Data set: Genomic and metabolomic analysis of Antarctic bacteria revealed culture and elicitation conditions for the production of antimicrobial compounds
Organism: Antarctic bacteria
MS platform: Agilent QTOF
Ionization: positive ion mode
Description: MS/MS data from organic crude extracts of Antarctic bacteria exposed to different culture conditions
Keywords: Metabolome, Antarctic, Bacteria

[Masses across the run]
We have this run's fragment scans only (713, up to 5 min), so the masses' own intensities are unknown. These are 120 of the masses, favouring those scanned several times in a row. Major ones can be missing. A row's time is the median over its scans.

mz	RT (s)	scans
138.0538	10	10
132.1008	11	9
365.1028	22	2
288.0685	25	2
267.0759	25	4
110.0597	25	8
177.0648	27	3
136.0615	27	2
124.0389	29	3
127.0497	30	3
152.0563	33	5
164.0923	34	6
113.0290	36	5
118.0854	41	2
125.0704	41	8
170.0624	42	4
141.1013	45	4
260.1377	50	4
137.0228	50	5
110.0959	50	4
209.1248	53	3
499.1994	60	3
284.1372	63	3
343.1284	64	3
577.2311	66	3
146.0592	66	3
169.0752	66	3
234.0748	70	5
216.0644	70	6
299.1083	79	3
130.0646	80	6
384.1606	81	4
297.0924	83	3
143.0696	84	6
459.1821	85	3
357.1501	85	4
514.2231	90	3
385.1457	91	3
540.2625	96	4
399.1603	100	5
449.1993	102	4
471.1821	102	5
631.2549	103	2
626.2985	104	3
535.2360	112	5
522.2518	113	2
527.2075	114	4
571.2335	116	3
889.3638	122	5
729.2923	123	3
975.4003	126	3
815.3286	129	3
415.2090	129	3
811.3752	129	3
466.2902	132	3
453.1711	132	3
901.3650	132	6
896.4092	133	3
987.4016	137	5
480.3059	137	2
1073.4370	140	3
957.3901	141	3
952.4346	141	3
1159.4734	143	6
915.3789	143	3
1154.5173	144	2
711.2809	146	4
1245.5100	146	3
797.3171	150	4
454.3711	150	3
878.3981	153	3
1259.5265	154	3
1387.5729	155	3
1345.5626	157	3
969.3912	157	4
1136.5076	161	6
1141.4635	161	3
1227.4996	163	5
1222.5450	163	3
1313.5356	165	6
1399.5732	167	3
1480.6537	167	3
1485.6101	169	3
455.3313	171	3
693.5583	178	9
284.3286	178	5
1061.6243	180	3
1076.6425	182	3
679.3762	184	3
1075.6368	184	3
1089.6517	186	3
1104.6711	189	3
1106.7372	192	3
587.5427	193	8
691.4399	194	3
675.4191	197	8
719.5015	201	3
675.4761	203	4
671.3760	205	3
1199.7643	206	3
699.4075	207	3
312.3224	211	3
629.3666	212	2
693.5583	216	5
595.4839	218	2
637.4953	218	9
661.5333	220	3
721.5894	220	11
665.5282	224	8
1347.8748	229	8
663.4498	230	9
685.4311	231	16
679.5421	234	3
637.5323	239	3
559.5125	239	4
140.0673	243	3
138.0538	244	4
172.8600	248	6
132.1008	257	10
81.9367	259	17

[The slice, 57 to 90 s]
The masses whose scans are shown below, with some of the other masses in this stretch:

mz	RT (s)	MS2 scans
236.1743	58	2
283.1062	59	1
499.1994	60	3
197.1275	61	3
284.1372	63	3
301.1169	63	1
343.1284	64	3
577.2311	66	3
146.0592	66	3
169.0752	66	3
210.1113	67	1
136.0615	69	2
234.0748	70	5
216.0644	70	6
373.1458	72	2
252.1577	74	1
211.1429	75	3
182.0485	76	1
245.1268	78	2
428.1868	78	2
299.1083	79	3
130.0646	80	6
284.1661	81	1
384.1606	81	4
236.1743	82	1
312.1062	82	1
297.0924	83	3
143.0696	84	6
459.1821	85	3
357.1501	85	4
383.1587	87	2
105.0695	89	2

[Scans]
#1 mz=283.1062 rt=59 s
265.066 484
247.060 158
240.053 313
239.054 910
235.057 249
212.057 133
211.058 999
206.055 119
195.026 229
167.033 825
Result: The ion is C16H15N2O3+. This scan alone may not settle the call. Some main peaks are unassigned, so the spectrum may be mixed.

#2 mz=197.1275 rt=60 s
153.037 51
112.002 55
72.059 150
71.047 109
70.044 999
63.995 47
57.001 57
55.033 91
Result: The ion is C10H17N2O2+. This scan alone may not settle the call. Some main peaks are unassigned, so the spectrum may be mixed.

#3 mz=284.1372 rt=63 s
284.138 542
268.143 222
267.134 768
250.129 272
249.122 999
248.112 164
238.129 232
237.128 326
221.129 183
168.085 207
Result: Ion formula probably C16H18N3O2+. This scan alone may not settle the call.

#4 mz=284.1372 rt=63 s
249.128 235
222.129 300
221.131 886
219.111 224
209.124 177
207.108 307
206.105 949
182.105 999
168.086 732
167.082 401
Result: Ion formula probably C16H18N3O2+. This scan alone may not settle the call.

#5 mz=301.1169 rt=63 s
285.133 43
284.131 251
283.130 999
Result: The ion is C16H17N2O4+. This scan alone may not settle the call. Some main peaks are unassigned, so the spectrum may be mixed.

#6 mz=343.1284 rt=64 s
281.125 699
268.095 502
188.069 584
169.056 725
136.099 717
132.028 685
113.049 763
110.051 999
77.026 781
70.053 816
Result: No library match. Formula: undetermined. Precursor loses C2H5NO2 to 268.095.

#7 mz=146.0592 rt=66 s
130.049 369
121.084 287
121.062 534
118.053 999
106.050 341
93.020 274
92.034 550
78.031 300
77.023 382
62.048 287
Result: Ion formula probably C9H8NO+. This scan alone may not settle the call.

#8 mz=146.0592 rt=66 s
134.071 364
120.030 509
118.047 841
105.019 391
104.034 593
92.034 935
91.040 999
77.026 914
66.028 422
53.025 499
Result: Ion formula probably C9H8NO+. This scan alone may not settle the call.

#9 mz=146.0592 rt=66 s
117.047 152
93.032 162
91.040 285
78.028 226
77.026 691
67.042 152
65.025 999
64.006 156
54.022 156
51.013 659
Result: Ion formula probably C9H8NO+. This scan alone may not settle the call.

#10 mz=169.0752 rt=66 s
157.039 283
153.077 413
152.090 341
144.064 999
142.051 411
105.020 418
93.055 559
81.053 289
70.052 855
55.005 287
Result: The ion is C11H9N2+. This scan alone may not settle the call.

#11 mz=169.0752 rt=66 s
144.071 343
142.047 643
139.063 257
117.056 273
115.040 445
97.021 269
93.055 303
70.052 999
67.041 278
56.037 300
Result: The ion is C11H9N2+. This scan alone may not settle the call.

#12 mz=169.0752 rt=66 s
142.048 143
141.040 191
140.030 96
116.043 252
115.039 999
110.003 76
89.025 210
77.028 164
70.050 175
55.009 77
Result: The ion is C11H9N2+. This scan alone may not settle the call. Some main peaks are unassigned, so the spectrum may be mixed.

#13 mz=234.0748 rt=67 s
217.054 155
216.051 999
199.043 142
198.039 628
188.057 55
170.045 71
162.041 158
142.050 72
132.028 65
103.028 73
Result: Ion formula probably C12H12NO4+. This scan alone may not settle the call. Some main peaks are unassigned, so the spectrum may be mixed.

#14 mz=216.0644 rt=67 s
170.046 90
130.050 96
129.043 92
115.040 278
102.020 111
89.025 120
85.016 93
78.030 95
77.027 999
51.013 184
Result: The ion is C12H10NO3+. This scan alone may not settle the call.

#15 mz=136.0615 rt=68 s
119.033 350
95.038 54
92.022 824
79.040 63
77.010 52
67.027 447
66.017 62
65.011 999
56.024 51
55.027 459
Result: The ion is C5H6N5+. This scan alone may not settle the call. Some main peaks are unassigned, so the spectrum may be mixed.

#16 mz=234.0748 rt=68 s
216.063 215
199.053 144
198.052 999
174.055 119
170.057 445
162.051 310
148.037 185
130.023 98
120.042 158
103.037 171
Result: The ion is C12H12NO4+. This scan alone may not settle the call.

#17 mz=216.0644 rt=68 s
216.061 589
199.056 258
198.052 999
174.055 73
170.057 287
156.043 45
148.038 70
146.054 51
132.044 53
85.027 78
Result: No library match. Candidate ion formulas, none certain: C12H10NO3+ 0.89. The first would be C12H9NO3 as [M+H]+. Under C12H10NO3+: fragment formulas: 198.052 C12H8NO2+, 174.055 C10H8NO2+, 156.043 C10H6NO+, 148.038 C8H6NO2+, 132.044 C8H6NO+, 85.027 C4H5O2+. Precursor loses H2O to 198.052.

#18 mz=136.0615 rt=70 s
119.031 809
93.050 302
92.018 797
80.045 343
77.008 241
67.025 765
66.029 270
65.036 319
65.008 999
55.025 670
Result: The ion is C5H6N5+. Some main peaks are unassigned, so the spectrum may be mixed.

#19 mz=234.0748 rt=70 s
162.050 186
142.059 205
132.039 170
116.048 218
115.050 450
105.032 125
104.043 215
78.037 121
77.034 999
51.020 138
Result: Ion formula probably C12H12NO4+. This scan alone may not settle the call. Some main peaks are unassigned, so the spectrum may be mixed.

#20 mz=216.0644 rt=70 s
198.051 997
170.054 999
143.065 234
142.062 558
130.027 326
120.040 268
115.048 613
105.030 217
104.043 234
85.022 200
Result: The ion is C12H10NO3+. This scan alone may not settle the call. Some main peaks are unassigned, so the spectrum may be mixed.

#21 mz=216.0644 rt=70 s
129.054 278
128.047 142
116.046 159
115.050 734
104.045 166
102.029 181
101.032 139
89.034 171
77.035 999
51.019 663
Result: Ion formula probably C12H10NO3+. This scan alone may not settle the call. Some main peaks are unassigned, so the spectrum may be mixed.

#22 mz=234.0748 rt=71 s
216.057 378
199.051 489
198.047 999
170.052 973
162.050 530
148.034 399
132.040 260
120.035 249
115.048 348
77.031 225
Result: The ion is C12H12NO4+. This scan alone may not settle the call. Some main peaks are unassigned, so the spectrum may be mixed.

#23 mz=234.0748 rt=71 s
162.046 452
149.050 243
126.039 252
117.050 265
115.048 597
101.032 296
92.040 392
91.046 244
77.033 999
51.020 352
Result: Ion formula probably C12H12NO4+. This scan alone may not settle the call. Some main peaks are unassigned, so the spectrum may be mixed.

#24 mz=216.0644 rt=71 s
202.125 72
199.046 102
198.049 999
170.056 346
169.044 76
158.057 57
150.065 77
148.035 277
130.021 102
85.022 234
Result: The ion is C12H10NO3+. This scan alone may not settle the call. Some main peaks are unassigned, so the spectrum may be mixed.

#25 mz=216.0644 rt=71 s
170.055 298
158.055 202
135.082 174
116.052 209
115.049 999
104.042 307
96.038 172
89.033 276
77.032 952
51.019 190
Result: Ion formula probably C12H10NO3+. This scan alone may not settle the call. Some main peaks are unassigned, so the spectrum may be mixed.

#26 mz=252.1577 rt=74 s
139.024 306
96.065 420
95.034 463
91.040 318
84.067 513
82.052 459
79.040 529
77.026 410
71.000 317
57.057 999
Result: The ion is C14H22NO3+. This scan alone may not settle the call.

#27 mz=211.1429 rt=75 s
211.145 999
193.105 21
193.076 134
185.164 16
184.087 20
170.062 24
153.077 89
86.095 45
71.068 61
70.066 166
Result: Ion formula probably C11H19N2O2+.

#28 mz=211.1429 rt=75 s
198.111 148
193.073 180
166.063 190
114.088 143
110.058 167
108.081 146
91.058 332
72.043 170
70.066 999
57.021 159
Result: Assigned ions: 110.058 C6H8NO+, 72.043 C3H6NO+, 70.066 C4H8N+. [M+H]+ of C11H18N2O2; a weak lead is Cyclo(proline-leucine), CC(C)CC1NC(=O)C2CCCN2C1=O or something close to it.

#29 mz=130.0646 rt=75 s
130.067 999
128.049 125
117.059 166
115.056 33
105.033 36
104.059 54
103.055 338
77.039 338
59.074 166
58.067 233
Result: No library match. Formula: undetermined. Precursor loses HCN to 103.055. Small ions: 103.055 C8H7+, 77.039 C6H5+.

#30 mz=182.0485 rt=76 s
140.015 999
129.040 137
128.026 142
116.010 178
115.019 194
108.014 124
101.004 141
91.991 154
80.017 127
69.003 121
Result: Tentatively 6-Methylthioguanine, CSc1nc(N)nc2[nH]cnc12 (C6H7N5S, [M+H]+). This scan alone may not settle the call.
Ranked candidates for C6H7N5S [M+H]+:
6-Methylthioguanine, CSc1nc(N)nc2[nH]cnc12: 57%
not listed: 43%

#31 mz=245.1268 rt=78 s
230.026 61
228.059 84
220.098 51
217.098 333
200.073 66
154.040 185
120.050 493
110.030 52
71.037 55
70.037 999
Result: Ion formula probably C14H17N2O2+. This scan alone may not settle the call.

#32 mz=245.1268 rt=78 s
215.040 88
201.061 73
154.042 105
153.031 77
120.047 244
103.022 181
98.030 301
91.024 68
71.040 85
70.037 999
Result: Ion formula probably C14H17N2O2+. This scan alone may not settle the call. Some main peaks are unassigned, so the spectrum may be mixed.

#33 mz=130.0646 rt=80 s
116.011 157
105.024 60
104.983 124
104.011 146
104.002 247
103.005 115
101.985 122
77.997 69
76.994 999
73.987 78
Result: The ion is C9H8N+. This scan alone may not settle the call.

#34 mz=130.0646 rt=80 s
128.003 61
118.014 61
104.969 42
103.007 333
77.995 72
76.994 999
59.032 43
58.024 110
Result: The ion is C9H8N+. This scan alone may not settle the call. Some main peaks are unassigned, so the spectrum may be mixed.

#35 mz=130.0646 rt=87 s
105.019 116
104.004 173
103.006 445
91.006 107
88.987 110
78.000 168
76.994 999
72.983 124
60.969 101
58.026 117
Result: Ion formula probably C9H8N+. This scan alone may not settle the call. Some main peaks are unassigned, so the spectrum may be mixed.

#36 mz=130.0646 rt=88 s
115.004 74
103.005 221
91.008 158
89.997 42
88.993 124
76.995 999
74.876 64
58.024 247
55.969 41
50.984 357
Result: Ion formula probably C9H8N+. This scan alone may not settle the call. Some main peaks are unassigned, so the spectrum may be mixed.

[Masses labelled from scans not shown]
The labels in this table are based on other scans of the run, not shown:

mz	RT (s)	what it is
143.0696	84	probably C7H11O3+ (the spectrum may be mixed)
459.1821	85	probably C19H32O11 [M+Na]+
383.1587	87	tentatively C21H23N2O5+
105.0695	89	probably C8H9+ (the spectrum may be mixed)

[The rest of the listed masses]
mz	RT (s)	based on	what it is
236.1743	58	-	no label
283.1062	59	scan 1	probably C16H15N2O3+ (the spectrum may be mixed)
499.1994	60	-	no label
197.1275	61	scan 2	probably C10H17N2O2+ (the spectrum may be mixed)
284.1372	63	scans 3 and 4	tentatively C16H18N3O2+
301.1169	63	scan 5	probably C16H17N2O4+ (the spectrum may be mixed)
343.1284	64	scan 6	no label
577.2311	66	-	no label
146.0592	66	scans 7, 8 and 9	tentatively C9H8NO+
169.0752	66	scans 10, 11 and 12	probably C11H9N2+
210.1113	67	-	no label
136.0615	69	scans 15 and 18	probably C5H6N5+ (the spectrum may be mixed)
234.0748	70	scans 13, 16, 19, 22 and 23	tentatively C12H12NO4+ (the spectrum may be mixed)
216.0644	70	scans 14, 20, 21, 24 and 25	probably C12H10NO3+
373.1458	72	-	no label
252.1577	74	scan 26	probably C14H22NO3+
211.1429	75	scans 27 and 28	tentatively Cyclo(proline-leucine) or an isomer, C11H18N2O2 [M+H]+
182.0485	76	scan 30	tentatively 6-Methylthioguanine, C6H7N5S [M+H]+
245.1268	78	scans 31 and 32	tentatively C14H17N2O2+
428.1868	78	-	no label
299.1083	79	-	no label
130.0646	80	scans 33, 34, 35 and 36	probably C9H8N+
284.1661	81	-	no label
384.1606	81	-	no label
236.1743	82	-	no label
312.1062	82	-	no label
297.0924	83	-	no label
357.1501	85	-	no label